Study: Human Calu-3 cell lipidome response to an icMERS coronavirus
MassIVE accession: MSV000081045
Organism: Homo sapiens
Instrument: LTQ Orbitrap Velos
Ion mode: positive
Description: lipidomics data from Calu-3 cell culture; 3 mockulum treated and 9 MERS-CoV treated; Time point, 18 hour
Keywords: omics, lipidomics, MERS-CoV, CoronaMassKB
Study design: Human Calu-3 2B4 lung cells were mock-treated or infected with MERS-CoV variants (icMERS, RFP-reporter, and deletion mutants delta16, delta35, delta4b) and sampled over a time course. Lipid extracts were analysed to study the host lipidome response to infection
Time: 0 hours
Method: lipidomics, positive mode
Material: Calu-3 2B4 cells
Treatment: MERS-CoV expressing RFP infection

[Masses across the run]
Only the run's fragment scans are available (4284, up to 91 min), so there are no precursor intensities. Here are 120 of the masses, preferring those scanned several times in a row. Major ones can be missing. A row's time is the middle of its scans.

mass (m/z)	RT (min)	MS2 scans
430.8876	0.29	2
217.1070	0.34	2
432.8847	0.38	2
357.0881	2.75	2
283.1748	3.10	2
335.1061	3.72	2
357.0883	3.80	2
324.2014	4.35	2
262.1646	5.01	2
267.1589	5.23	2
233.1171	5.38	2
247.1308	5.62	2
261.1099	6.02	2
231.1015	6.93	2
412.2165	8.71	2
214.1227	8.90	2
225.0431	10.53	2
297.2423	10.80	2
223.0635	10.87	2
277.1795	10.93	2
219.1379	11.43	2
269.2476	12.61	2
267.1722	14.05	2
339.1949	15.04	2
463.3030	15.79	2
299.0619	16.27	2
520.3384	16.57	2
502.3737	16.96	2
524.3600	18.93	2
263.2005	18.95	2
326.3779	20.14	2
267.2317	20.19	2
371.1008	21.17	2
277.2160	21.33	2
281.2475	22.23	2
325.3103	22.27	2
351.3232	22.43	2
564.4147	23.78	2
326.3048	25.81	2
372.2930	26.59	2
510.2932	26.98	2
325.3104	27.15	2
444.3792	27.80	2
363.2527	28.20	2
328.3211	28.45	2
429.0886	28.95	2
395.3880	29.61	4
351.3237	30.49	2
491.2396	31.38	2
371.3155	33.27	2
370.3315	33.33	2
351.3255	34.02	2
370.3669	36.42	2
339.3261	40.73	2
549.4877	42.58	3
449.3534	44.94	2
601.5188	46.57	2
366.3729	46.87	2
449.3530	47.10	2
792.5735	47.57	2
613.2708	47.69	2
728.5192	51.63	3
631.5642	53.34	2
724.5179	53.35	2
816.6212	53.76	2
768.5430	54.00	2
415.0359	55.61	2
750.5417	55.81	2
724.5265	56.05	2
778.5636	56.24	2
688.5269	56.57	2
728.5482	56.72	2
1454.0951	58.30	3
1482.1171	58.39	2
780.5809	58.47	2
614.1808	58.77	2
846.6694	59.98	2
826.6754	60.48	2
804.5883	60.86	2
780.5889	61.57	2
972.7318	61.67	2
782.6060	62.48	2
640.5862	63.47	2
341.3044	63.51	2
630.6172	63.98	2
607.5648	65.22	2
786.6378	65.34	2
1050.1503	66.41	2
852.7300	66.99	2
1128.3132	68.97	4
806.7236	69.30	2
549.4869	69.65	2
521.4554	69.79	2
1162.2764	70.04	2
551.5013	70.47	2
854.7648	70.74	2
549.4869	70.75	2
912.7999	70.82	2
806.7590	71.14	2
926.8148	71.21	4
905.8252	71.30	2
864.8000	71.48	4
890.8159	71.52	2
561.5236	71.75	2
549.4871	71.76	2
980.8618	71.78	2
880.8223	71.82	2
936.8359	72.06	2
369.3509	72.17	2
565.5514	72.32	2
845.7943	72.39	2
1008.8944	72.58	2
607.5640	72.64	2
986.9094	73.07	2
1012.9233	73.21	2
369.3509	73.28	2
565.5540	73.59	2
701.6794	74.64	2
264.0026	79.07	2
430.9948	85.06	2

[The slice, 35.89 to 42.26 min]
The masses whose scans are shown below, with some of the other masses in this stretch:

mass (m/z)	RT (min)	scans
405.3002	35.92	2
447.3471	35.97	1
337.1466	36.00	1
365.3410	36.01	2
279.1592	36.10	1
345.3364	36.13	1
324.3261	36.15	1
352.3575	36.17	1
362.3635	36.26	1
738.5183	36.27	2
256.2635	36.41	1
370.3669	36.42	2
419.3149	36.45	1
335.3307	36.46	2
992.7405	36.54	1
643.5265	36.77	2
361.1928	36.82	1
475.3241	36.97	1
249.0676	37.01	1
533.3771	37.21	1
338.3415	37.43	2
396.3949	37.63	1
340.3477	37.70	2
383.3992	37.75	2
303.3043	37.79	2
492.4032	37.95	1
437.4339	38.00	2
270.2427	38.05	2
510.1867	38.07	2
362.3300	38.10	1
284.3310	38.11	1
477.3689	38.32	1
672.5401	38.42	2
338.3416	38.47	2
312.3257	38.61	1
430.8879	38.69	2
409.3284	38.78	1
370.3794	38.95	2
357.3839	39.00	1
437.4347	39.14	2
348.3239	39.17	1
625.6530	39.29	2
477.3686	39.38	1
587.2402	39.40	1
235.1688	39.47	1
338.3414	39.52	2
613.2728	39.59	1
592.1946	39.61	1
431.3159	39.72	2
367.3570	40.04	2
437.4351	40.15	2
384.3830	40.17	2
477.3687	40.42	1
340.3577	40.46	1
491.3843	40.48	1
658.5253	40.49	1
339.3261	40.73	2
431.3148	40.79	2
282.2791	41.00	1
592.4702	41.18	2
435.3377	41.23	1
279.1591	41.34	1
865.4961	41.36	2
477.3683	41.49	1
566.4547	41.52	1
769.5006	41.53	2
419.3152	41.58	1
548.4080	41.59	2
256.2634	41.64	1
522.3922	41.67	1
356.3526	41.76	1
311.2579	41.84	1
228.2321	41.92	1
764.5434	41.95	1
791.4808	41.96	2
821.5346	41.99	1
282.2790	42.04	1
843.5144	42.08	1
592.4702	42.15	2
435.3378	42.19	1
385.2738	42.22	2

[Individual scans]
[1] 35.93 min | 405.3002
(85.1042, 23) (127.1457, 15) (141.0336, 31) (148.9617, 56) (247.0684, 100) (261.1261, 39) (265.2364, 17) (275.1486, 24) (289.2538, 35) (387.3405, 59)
Tentative composition C25H41O4+. A better scan would help confirm this. Some main peaks are unassigned, so the spectrum may be mixed.

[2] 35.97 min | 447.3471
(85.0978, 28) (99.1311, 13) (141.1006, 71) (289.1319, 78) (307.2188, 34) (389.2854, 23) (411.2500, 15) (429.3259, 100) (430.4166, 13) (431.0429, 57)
Tentative composition C28H47O4+. A better scan would help confirm this. Some main peaks are unassigned, so the spectrum may be mixed.

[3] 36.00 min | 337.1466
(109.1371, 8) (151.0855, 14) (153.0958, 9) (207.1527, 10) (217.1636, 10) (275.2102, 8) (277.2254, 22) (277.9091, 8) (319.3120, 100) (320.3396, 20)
No confident formula. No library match.

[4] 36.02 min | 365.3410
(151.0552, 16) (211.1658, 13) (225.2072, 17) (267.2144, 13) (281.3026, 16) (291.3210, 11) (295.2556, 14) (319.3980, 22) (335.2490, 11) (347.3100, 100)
The ion is C24H45O2+. A better scan would help confirm this. Some main peaks are unassigned, so the spectrum may be mixed.

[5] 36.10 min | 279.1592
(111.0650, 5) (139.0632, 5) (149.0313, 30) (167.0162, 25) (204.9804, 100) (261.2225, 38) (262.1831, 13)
The ion is C16H23O4+. A better scan would help confirm this. Some main peaks are unassigned, so the spectrum may be mixed.

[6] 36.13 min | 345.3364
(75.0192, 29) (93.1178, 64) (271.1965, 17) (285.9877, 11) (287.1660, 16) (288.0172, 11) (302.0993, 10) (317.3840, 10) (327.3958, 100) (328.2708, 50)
Tentative composition C21H45O3+. A better scan would help confirm this. Some main peaks are unassigned, so the spectrum may be mixed.

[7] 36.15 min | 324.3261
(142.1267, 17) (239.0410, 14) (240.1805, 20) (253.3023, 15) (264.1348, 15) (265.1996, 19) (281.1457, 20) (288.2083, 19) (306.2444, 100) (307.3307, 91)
The ion is C21H42NO+. A better scan would help confirm this.

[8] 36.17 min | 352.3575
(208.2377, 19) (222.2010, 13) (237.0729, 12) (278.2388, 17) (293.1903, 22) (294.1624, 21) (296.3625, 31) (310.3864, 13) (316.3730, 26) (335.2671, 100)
Tentative composition C23H46NO+. A better scan would help confirm this.

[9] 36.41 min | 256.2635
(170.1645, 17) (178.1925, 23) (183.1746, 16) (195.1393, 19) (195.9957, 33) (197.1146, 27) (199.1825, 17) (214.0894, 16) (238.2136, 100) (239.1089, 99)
Tentative composition C16H34NO+. A better scan would help confirm this.

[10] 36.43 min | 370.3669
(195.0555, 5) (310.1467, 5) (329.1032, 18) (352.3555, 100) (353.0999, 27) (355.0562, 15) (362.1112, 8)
Tentative composition C23H48NO2+.

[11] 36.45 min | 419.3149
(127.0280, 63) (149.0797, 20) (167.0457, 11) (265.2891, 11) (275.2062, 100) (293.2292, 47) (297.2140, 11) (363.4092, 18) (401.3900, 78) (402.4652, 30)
Tentative composition C26H43O4+. Some main peaks are unassigned, so the spectrum may be mixed.

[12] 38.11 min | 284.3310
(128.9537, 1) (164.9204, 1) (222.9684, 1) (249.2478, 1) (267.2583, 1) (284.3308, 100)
Tentative composition C19H42N+.

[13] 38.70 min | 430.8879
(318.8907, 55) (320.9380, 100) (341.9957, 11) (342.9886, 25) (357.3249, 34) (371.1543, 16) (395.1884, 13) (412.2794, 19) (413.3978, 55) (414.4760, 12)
Reads as inorganic or metal-containing ion. A better scan would help confirm this. (p = 0.78)

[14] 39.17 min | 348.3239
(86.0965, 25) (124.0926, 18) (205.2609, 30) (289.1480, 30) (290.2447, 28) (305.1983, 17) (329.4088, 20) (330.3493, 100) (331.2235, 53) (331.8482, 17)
Small ions: 86.0965 C5H12N+. Commonly read as 86.0965 (leucine or isoleucine immonium), though other structures fit. No confident formula. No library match.

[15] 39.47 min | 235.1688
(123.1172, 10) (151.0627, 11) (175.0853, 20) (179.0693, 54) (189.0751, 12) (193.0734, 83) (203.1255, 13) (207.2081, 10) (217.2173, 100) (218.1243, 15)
Small ions: 123.1172 C9H15+. No confident formula. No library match.

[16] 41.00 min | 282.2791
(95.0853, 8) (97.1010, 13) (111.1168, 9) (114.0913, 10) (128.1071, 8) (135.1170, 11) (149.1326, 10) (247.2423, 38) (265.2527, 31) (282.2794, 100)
A weak lead: FA 18:1 amide, C18H35NO, [M+H]+. (p = 0.61).
Fragment ions:
95.0853 C7H11+
97.1010 C7H13+
111.1168 C8H15+
114.0913 C6H12NO+
128.1071 C7H14NO+
135.1170 C10H15+
149.1326 C11H17+
247.2423 C18H31+ (H2O + NH3 lost)
265.2527 C18H33O+ (NH3 lost)
282.2794 precursor

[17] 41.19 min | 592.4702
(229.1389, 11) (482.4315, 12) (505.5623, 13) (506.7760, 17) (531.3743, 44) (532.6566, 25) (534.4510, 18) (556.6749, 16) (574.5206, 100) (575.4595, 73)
The ion is C32H67NO6P+. A better scan would help confirm this. Some main peaks are unassigned, so the spectrum may be mixed.

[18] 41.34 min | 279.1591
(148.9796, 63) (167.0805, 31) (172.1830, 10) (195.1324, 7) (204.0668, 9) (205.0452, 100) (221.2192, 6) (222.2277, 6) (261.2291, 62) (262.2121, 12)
The ion is C16H23O4+. A better scan would help confirm this. Some main peaks are unassigned, so the spectrum may be mixed.

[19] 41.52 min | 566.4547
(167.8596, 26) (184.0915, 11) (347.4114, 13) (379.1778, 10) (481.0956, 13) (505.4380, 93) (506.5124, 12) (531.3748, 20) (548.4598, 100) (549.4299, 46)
The ion is C30H65NO6P+. A better scan would help confirm this.

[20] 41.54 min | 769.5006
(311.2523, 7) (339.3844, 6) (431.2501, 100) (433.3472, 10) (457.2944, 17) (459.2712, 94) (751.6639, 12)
Tentative composition C40H75NaO10P+. This ion alone may not settle the call.

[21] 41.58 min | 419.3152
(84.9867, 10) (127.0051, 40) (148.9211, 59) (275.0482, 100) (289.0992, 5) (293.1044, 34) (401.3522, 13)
The ion is C26H43O4+. A better scan would help confirm this. Some main peaks are unassigned, so the spectrum may be mixed.

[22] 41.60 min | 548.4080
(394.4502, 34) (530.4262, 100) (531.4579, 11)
Tentative composition C29H59NO6P+. A better scan would help confirm this. Some main peaks are unassigned, so the spectrum may be mixed.

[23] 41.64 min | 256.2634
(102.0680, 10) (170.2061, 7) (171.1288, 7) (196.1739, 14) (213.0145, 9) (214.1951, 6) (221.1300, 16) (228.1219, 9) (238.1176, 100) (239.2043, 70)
Tentative composition C16H34NO+.

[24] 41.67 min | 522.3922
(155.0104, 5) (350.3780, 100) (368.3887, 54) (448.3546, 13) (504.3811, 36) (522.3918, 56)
A weak lead: LPE O-22:1, C27H56NO6P, [M+H]+. (p = 0.91).
Fragment ions:
155.0104 C3H8O5P+
350.3780 C24H48N+
368.3887 C24H50NO+
448.3546 C24H51NO4P+ (C3H6O2 lost)
504.3811 C27H55NO5P+ (H2O lost)
522.3918 precursor

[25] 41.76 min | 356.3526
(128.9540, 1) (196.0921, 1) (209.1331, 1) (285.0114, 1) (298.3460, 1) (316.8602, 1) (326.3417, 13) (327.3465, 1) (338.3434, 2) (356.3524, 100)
Tentative composition C22H46NO2+. A better scan would help confirm this. (p = 0.70).
Fragment ions:
298.3460 C20H44N+ (C2H2O2 lost)
326.3417 C21H44NO+ (CH2O lost)
356.3524 precursor

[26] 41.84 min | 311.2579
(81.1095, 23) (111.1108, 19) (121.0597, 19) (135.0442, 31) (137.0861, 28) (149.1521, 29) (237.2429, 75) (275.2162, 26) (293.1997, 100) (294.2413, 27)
Tentative composition C19H35O3+.

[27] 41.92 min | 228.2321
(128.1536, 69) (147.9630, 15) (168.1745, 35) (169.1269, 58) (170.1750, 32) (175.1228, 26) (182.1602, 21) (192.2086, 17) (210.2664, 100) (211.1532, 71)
Small ions: 168.1745 C11H22N+. No confident formula. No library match.

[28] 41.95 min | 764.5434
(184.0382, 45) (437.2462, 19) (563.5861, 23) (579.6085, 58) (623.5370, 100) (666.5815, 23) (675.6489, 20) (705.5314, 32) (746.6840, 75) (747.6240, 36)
Tentative composition C40H79NO10P+. A better scan would help confirm this.

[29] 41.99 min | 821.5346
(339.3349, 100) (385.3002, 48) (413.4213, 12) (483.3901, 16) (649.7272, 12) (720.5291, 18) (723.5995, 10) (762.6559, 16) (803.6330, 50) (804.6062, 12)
Tentative composition C46H78O10P+. A better scan would help confirm this. Some main peaks are unassigned, so the spectrum may be mixed.

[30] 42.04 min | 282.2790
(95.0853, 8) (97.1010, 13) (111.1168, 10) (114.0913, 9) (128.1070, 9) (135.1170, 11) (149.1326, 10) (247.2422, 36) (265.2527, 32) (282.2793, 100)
A weak lead: FA 18:1 amide, C18H35NO, [M+H]+. (p = 0.61).
Fragment ions:
95.0853 C7H11+
97.1010 C7H13+
111.1168 C8H15+
114.0913 C6H12NO+
128.1070 C7H14NO+
135.1170 C10H15+
149.1326 C11H17+
247.2422 C18H31+ (H2O + NH3 lost)
265.2527 C18H33O+ (NH3 lost)
282.2793 precursor

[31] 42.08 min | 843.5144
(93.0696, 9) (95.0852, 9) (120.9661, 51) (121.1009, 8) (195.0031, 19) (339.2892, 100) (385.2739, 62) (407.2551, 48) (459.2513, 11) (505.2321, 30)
Tentative composition C46H77NaO10P+.
Fragment ions:
93.0696 C7H9+
95.0852 C7H11+
121.1009 C9H13+
195.0031 C3H9NaO6P+
339.2892 C21H39O3+
385.2739 C25H37O3+
505.2321 C25H39NaO7P+

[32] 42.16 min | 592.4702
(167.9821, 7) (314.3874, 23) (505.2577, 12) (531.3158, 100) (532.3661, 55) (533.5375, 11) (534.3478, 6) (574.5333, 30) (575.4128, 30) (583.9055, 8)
The ion is C32H67NO6P+. A better scan would help confirm this. Some main peaks are unassigned, so the spectrum may be mixed.

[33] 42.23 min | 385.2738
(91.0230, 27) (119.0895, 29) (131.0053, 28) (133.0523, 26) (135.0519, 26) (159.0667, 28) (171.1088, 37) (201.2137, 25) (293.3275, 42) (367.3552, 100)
The ion is C25H37O3+. A better scan would help confirm this. Some main peaks are unassigned, so the spectrum may be mixed.

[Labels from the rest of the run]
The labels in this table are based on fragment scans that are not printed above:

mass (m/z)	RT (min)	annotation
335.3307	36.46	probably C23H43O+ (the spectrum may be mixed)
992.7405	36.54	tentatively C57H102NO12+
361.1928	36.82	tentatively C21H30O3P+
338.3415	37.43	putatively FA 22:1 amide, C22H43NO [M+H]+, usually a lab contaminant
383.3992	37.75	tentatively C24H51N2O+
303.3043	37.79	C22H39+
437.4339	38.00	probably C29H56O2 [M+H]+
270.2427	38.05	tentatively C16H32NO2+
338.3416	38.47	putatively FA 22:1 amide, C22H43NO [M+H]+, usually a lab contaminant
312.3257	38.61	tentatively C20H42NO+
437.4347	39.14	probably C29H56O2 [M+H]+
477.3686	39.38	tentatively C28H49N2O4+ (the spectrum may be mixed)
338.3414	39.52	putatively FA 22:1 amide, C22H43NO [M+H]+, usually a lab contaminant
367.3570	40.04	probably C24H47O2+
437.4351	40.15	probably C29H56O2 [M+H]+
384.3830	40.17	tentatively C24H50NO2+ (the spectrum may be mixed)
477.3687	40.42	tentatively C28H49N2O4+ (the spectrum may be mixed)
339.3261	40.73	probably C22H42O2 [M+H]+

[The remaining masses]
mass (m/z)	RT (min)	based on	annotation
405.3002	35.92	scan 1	tentatively C25H41O4+ (the spectrum may be mixed)
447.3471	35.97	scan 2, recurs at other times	tentatively C28H47O4+ (the spectrum may be mixed) (perhaps background, or a peak's tail)
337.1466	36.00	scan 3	unknown
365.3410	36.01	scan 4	probably C24H45O2+ (the spectrum may be mixed)
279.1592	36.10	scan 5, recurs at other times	probably C16H23O4+ (the spectrum may be mixed) (perhaps background, or a peak's tail)
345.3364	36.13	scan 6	tentatively C21H45O3+ (the spectrum may be mixed)
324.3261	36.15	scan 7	probably C21H42NO+
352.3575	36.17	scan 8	tentatively C23H46NO+
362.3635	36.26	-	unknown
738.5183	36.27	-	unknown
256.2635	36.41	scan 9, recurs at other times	tentatively C16H34NO+ (perhaps background, or a peak's tail)
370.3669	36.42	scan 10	tentatively C23H48NO2+
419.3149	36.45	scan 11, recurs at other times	tentatively C26H43O4+ (the spectrum may be mixed) (perhaps background, or a peak's tail)
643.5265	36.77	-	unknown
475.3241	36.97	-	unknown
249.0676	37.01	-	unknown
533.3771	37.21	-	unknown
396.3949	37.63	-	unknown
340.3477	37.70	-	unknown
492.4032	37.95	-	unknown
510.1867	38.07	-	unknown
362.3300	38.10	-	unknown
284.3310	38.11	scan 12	tentatively C19H42N+
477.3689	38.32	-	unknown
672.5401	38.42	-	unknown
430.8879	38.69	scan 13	probably an inorganic or metal-containing ion
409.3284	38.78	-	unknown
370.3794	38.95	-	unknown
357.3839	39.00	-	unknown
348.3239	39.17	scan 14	unknown
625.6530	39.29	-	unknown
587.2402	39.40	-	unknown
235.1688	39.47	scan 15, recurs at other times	unknown (perhaps background, or a peak's tail)
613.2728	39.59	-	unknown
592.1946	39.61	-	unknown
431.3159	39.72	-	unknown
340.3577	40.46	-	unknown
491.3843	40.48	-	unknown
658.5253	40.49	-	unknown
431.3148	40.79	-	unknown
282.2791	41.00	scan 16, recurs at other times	tentatively FA 18:1 amide, C18H35NO [M+H]+, usually a lab contaminant (perhaps background, or a peak's tail)
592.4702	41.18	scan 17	probably C32H67NO6P+ (the spectrum may be mixed)
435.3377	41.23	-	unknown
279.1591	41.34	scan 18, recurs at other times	probably C16H23O4+ (the spectrum may be mixed) (perhaps background, or a peak's tail)
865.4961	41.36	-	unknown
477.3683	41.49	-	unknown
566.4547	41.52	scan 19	probably C30H65NO6P+
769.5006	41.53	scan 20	tentatively C40H75NaO10P+
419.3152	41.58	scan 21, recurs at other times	probably C26H43O4+ (the spectrum may be mixed) (perhaps background, or a peak's tail)
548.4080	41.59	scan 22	tentatively C29H59NO6P+ (the spectrum may be mixed)
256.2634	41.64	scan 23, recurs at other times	tentatively C16H34NO+ (perhaps background, or a peak's tail)
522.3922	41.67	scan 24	tentatively LPE O-22:1, C27H56NO6P [M+H]+
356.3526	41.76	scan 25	tentatively C22H46NO2+
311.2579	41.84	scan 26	tentatively C19H35O3+
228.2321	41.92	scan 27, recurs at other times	unknown (perhaps background, or a peak's tail)
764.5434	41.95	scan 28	tentatively C40H79NO10P+
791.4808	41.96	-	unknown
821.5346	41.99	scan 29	tentatively C46H78O10P+ (the spectrum may be mixed)
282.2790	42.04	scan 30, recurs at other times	tentatively FA 18:1 amide, C18H35NO [M+H]+, usually a lab contaminant (perhaps background, or a peak's tail)
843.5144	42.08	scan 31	tentatively C46H77NaO10P+
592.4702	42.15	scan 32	probably C32H67NO6P+ (the spectrum may be mixed)
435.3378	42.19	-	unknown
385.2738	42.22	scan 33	probably C25H37O3+ (the spectrum may be mixed)